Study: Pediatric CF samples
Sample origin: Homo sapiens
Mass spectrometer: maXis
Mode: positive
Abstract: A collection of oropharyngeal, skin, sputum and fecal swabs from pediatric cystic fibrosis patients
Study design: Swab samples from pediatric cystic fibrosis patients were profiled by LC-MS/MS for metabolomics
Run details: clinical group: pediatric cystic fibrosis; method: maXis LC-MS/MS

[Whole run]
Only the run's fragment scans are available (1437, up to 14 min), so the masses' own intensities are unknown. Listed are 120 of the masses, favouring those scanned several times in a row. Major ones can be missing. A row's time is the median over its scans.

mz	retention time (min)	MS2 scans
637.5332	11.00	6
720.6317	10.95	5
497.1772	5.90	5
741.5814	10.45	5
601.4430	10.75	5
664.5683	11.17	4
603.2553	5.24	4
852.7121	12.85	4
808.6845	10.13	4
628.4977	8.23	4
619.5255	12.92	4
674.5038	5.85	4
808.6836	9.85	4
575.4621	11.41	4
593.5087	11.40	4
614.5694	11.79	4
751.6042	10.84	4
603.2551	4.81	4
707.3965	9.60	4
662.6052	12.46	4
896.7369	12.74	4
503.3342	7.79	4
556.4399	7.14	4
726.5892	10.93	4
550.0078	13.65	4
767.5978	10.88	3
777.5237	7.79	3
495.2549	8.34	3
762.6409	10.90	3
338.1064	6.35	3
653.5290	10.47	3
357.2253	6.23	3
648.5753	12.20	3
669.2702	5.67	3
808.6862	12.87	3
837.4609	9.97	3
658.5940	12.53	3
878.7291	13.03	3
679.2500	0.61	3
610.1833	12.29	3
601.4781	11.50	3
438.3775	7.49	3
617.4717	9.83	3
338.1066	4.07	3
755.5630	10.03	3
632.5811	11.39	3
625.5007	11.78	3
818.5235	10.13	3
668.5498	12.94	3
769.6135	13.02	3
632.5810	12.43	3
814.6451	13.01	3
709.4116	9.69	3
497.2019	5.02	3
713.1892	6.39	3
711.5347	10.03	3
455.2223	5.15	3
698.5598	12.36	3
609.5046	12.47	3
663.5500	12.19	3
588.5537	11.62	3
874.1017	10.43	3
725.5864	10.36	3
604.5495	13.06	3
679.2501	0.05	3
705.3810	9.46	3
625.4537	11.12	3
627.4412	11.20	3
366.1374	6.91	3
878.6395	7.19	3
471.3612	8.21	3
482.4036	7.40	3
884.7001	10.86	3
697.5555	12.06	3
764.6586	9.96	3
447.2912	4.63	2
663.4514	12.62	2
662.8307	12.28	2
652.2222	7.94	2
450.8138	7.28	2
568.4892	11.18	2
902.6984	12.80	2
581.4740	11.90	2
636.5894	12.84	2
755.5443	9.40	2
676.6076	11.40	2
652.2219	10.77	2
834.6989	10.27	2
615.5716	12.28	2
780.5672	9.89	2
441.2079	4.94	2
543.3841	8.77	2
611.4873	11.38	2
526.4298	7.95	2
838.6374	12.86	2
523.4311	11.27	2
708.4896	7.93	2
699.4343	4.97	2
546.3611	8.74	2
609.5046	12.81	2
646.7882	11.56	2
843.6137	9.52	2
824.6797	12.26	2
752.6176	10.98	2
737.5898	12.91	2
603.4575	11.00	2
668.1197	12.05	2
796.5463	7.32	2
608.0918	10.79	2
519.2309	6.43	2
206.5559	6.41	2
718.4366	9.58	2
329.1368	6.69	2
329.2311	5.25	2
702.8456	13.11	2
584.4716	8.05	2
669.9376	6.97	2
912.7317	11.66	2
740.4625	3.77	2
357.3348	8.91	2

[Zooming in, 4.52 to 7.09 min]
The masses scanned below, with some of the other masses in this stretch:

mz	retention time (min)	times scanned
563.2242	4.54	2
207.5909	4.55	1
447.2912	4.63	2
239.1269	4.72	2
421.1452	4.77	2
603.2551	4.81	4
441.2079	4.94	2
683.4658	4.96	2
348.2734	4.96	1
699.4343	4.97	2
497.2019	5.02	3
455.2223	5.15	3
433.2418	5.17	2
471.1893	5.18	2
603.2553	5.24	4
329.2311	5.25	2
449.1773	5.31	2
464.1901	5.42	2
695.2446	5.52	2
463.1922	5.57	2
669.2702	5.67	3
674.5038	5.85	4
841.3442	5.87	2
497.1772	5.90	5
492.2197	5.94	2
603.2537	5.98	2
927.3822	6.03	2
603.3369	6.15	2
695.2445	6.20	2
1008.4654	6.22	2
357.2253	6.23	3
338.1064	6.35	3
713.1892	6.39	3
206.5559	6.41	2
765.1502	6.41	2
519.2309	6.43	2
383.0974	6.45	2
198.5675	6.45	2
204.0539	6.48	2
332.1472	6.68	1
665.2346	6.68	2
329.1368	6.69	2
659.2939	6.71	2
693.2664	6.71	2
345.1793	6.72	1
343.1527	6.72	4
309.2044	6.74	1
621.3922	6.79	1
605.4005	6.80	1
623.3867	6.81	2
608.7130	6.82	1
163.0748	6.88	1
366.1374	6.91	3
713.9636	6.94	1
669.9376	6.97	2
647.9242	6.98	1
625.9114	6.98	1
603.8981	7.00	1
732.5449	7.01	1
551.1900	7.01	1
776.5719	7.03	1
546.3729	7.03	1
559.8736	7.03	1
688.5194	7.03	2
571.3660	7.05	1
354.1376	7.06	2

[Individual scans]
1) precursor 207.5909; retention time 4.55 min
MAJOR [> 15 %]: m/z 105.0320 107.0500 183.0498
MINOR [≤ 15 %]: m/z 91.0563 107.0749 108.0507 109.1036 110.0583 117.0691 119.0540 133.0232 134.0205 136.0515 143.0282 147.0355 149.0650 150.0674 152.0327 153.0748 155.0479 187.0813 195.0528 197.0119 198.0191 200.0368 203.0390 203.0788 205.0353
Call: No confident match or formula.

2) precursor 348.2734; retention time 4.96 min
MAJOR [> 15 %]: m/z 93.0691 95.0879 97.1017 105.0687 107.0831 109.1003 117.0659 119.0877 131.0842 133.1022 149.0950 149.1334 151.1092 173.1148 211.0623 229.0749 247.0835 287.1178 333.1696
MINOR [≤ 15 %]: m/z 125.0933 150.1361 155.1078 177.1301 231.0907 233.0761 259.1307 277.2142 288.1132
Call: Ion formula C18H38NO5+; adduct and structure open. Some main peaks are unassigned, so the spectrum may be mixed.

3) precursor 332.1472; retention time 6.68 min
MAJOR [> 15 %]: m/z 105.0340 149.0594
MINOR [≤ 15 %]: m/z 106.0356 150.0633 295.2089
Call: Diethylene glycol dibenzoate, O=C(OCCOCCOC(=O)c1ccccc1)c1ccccc1; C18H18O5, [M+NH4]+. No standard was run. Class: Benzene and substituted derivatives. This scan alone may not settle the call.
Chance of each structure for C18H18O5 [M+NH4]+: Diethylene glycol dibenzoate, O=C(OCCOCCOC(=O)c1ccccc1)c1ccccc1 0.91; none of these 0.09
Assigned peaks: 105.0340 C7H5O+ benzoyl; 149.0594 C9H9O2+ (*CCOC(=O)c1ccccc1)

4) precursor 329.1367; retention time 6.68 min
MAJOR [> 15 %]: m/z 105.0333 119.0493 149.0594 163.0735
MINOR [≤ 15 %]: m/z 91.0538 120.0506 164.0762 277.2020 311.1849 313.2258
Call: Ion C19H21O5+, likely [M+H]+ of C19H20O5; structure open. This scan alone may not settle the call.
Assigned peaks: 91.0538 C7H7+; 105.0333 C7H5O+; 119.0493 C8H7O+; 149.0594 C9H9O2+ loss of C10H12O3

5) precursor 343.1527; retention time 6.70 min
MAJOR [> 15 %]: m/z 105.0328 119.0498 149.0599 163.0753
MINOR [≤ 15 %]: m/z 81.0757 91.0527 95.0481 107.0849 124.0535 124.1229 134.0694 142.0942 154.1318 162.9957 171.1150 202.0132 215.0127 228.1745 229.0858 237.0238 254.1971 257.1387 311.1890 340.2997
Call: [M+H]+ of C20H22O5; probably Di(propylene glycol) dibenzoate, CC(COCC(C)OC(=O)c1ccccc1)OC(=O)c1ccccc1 or a near isomer.
Chance of each structure for C20H22O5 [M+H]+: Di(propylene glycol) dibenzoate, CC(COCC(C)OC(=O)c1ccccc1)OC(=O)c1ccccc1 0.45; 2-(2-benzoyloxypropoxy)propyl benzoate, CC(COC(=O)c1ccccc1)OCC(C)OC(=O)c1ccccc1 0.10; 3-(3-benzoyloxypropoxy)propyl benzoate, O=C(OCCCOCCCOC(=O)c1ccccc1)c1ccccc1 0.08; 2-(1-benzoyloxypropan-2-yloxy)propyl benzoate, CC(COC(=O)c1ccccc1)OC(C)COC(=O)c1ccccc1 0.03; none of these 0.34
Assigned peaks: 105.0328 C7H5O+; 149.0599 C9H9O2+ loss of C11H14O3; 163.0753 C10H11O2+ loss of C10H12O3; 229.0858 C14H13O3+ loss of C6H10O2

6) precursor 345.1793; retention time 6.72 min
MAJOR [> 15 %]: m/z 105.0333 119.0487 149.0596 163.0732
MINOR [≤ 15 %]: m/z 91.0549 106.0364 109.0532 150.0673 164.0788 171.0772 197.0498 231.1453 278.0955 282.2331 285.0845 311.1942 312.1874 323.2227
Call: Best ion formula, uncertain: C19H25N2O4+.
Assigned peaks: 91.0549 C7H7+; 105.0333 C7H5O+; 119.0487 C8H7O+; 149.0596 C9H9O2+ loss of C10H16N2O2

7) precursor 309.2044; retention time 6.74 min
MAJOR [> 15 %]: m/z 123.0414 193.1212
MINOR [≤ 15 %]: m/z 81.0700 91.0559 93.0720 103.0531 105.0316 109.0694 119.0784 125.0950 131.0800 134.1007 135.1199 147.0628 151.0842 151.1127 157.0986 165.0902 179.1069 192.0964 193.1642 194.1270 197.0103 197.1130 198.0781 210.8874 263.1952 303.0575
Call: Best ion formula, uncertain: C18H29O4+.
Assigned peaks: 81.0700 C6H9+; 103.0531 C8H7+; 125.0950 C8H13O+ loss of C10H16O3; 165.0902 C10H13O2+ loss of C8H16O2; 179.1069 C11H15O2+ loss of C7H14O2; 193.1212 C12H17O2+ loss of C6H12O2

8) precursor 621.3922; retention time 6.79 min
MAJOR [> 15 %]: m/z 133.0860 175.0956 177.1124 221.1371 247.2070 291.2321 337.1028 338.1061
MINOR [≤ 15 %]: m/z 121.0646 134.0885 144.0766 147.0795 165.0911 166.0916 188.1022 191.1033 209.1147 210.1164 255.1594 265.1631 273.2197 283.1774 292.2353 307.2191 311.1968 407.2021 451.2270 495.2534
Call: Fragments with one fitting formula: 165.0911 C10H13O2+, 133.0860 C6H13O3+, 121.0646 C8H9O+. Possible markers: 133.0860 (polyethylene glycol unit).

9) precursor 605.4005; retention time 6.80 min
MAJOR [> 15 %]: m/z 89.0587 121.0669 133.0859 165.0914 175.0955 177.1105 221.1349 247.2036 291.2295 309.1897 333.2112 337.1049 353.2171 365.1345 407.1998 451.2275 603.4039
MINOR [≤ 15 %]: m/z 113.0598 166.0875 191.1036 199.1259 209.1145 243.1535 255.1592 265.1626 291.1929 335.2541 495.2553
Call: Fragments with one fitting formula: 133.0859 C6H13O3+, 113.0598 C6H9O2+, 89.0587 C4H9O2+. Possible markers: 133.0859 (polyethylene glycol unit), 89.0587 (polyethylene glycol unit).

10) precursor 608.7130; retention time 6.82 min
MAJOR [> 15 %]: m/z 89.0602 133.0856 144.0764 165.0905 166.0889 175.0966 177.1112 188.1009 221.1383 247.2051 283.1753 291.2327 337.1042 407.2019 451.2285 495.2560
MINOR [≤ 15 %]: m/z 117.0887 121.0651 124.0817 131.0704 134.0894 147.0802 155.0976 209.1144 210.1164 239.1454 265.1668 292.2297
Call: Fragments with one fitting formula: 133.0856 C6H13O3+, 131.0704 C6H11O3+, 121.0651 C8H9O+, 89.0602 C4H9O2+. Possible markers: 133.0856 (polyethylene glycol unit), 89.0602 (polyethylene glycol unit).

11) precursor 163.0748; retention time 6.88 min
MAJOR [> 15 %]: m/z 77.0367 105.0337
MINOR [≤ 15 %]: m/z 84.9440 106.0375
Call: Ion formula C10H11O2+; adduct and structure open. This scan alone may not settle the call.
Assigned peaks: 105.0337 C7H5O+ loss of C3H6O

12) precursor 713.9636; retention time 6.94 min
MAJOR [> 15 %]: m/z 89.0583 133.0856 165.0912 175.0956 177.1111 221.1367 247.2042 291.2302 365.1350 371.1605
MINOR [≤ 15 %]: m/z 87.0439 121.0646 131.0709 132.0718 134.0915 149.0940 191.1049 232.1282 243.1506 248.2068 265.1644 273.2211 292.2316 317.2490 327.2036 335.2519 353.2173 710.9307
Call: Fragments with one fitting formula: 165.0912 C10H13O2+, 133.0856 C6H13O3+, 121.0646 C8H9O+, 87.0439 C4H7O2+. Possible markers: 133.0856 (polyethylene glycol unit).

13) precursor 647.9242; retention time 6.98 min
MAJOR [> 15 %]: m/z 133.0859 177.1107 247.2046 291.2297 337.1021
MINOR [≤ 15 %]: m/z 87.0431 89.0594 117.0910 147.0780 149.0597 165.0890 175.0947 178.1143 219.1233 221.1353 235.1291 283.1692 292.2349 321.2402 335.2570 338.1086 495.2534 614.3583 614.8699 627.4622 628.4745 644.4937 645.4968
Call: Fragments with one fitting formula: 133.0859 C6H13O3+, 117.0910 C6H13O2+, 89.0594 C4H9O2+. Possible markers: 133.0859 (polyethylene glycol unit).

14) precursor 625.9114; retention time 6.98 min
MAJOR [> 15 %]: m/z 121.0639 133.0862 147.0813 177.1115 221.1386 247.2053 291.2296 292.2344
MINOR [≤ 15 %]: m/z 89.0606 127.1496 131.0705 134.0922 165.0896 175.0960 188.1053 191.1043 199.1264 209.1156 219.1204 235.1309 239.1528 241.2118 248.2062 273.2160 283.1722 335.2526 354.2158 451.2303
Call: Fragments with one fitting formula: 133.0862 C6H13O3+, 131.0705 C6H11O3+. Possible markers: 133.0862 (polyethylene glycol unit).

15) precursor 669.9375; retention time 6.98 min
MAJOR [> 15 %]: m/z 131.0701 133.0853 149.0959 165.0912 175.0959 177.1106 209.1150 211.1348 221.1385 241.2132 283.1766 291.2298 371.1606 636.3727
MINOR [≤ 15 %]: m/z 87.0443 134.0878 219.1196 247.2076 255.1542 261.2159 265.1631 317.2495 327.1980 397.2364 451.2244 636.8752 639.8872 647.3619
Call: Fragments with one fitting formula: 165.0912 C10H13O2+, 149.0959 C10H13O+, 131.0701 C6H11O3+, 87.0443 C4H7O2+.

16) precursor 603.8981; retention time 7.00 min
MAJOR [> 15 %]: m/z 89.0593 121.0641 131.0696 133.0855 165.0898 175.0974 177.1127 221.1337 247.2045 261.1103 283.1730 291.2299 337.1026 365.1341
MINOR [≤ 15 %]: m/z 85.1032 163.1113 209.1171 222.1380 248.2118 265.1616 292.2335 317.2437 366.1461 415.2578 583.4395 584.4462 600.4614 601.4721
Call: Fragments with one fitting formula: 163.1113 C11H15O+, 133.0855 C6H13O3+, 89.0593 C4H9O2+. Possible markers: 133.0855 (polyethylene glycol unit), 89.0593 (polyethylene glycol unit).

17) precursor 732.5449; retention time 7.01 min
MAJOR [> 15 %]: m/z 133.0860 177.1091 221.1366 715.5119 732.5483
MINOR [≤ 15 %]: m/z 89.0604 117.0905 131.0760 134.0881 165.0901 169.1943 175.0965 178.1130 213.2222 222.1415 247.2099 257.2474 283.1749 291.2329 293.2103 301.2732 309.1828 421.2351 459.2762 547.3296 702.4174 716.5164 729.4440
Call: [M+NH4]+ of C36H74O13; probably CCCCCCCCCCCCOCCOCCOCCOCCOCCOCCOCCOCCOCCOCCOCCOCCO or a near isomer. Class: Organooxygen compounds.
Assigned peaks: 89.0604 C4H9O2+; 117.0905 C6H13O2+; 133.0860 C6H13O3+; 165.0901 C10H13O2+; 169.1943 C12H25+; 175.0965 C8H15O4+; 221.1366 C10H21O5+; 257.2474 C16H33O2+; 283.1749 C12H27O7+; 293.2103 C18H29O3+; 301.2732 C18H37O3+; 309.1828 C21H25O2+; 459.2762 C20H43O11+; 547.3296 C24H51O13+ loss of C12H27N; 716.5164 C35H74NO13+ loss of CH4; 732.5483 precursor

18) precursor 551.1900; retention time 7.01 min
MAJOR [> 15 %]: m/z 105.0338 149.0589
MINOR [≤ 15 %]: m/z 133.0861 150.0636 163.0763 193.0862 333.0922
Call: Best ion formula, uncertain: C30H31O10+. This ion alone may not settle the call.
Assigned peaks: 105.0338 C7H5O+; 133.0861 C6H13O3+; 149.0589 C9H9O2+; 193.0862 C11H13O3+

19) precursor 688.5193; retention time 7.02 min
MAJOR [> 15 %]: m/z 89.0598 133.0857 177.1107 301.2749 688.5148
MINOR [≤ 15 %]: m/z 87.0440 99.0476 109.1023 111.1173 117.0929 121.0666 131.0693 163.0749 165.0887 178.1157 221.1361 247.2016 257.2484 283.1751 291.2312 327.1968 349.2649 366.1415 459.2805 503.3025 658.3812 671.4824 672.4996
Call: Ion C34H74NO12+, likely [M+NH4]+ of C34H70O12; structure open. Class: Organooxygen compounds.
Chance of each structure for C34H70O12 [M+NH4]+: CCCCCCCCCCCCOCCOCCOCCOCCOCCOCCOCCOCCOCCOCCOCCO 0.20; none of these 0.80
Assigned peaks: 87.0440 C4H7O2+; 89.0598 C4H9O2+; 111.1173 C8H15+; 131.0693 C6H11O3+; 133.0857 C6H13O3+; 163.0749 C10H11O2+; 177.1107 C8H17O4+; 283.1751 C12H27O7+; 291.2312 C19H31O2+; 301.2749 C21H35N+•; 459.2805 C20H43O11+; 503.3025 C22H47O12+ loss of C12H27N; 688.5148 precursor

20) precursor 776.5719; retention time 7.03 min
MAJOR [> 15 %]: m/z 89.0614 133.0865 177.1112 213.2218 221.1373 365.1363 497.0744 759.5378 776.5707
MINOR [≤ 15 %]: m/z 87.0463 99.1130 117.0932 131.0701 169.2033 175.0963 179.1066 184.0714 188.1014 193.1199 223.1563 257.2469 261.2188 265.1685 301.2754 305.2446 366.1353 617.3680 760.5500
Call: Ion C38H82NO14+, likely [M+NH4]+ of C38H78O14; structure open.

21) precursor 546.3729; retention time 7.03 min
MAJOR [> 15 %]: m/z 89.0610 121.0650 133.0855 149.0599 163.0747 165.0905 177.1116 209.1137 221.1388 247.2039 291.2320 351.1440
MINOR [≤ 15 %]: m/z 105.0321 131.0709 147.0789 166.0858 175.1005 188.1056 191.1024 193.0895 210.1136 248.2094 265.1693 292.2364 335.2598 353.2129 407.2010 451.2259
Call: Fragments with one fitting formula: 121.0650 C8H9O+. Formula candidates: C27H52N3O8+ 0.09.

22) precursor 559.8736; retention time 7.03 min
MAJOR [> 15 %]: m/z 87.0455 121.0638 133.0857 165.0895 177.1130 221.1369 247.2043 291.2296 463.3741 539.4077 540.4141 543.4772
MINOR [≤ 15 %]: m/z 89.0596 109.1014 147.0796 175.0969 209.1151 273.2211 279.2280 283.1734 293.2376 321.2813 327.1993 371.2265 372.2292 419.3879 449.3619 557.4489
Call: Fragments with one fitting formula: 133.0857 C6H13O3+, 109.1014 C8H13+, 89.0596 C4H9O2+. Possible markers: 133.0857 (polyethylene glycol unit).

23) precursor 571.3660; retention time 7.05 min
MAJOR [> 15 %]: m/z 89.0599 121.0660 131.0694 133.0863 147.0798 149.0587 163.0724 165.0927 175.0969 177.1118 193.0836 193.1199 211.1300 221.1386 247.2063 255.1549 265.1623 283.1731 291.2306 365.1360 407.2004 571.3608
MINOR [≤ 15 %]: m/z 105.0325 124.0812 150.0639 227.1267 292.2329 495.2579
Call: Fragments with one fitting formula: 133.0863 C6H13O3+, 89.0599 C4H9O2+. Possible markers: 133.0863 (polyethylene glycol unit), 89.0599 (polyethylene glycol unit).

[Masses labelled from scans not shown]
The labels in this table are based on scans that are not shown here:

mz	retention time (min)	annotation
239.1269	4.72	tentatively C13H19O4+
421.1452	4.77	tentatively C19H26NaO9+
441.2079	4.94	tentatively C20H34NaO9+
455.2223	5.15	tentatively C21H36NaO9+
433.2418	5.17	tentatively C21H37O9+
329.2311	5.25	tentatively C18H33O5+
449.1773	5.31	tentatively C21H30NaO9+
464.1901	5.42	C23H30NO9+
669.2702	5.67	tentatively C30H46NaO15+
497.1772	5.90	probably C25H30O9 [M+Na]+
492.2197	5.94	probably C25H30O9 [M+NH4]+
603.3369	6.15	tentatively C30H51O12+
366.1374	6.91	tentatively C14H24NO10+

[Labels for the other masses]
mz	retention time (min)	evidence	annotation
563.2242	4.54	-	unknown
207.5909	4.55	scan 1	unknown
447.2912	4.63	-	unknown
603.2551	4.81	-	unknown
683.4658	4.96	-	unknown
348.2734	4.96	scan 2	probably C18H38NO5+ (the spectrum may be mixed)
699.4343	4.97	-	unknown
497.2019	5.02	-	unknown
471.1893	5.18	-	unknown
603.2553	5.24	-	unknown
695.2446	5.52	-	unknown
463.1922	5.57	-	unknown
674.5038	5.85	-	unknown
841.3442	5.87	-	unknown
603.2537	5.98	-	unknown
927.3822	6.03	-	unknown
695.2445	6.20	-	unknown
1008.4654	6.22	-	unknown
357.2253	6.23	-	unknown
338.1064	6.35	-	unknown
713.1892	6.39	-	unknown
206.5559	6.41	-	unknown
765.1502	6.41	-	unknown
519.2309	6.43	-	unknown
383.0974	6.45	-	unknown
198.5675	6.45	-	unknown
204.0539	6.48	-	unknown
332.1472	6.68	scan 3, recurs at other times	likely Diethylene glycol dibenzoate, C18H18O5 [M+NH4]+, usually a lab contaminant (perhaps background, or a peak's tail)
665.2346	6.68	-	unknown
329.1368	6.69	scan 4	probably C19H20O5 [M+H]+
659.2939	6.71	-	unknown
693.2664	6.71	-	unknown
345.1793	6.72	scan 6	tentatively C19H25N2O4+
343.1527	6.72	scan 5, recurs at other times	likely Di(propylene glycol) dibenzoate or an isomer, C20H22O5 [M+H]+, usually a lab contaminant (perhaps background, or a peak's tail)
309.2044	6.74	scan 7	tentatively C18H29O4+
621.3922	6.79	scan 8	unknown
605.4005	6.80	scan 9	unknown
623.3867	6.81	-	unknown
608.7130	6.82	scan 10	unknown
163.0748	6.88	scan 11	probably C10H11O2+
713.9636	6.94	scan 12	unknown
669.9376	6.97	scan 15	unknown
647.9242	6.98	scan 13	unknown
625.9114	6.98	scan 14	unknown
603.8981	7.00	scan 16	unknown
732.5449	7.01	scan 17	likely CCCCCCCCCCCCOCCOCCOCCOCCOCCOCCOCCOCCOCCOCCOCCOCCO or an isomer, C36H74O13 [M+NH4]+, usually a lab contaminant
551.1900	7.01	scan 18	tentatively C30H31O10+
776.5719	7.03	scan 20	probably C38H78O14 [M+NH4]+
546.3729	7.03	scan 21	unknown
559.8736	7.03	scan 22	unknown
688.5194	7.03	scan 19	probably C34H70O12 [M+NH4]+
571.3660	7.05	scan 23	unknown
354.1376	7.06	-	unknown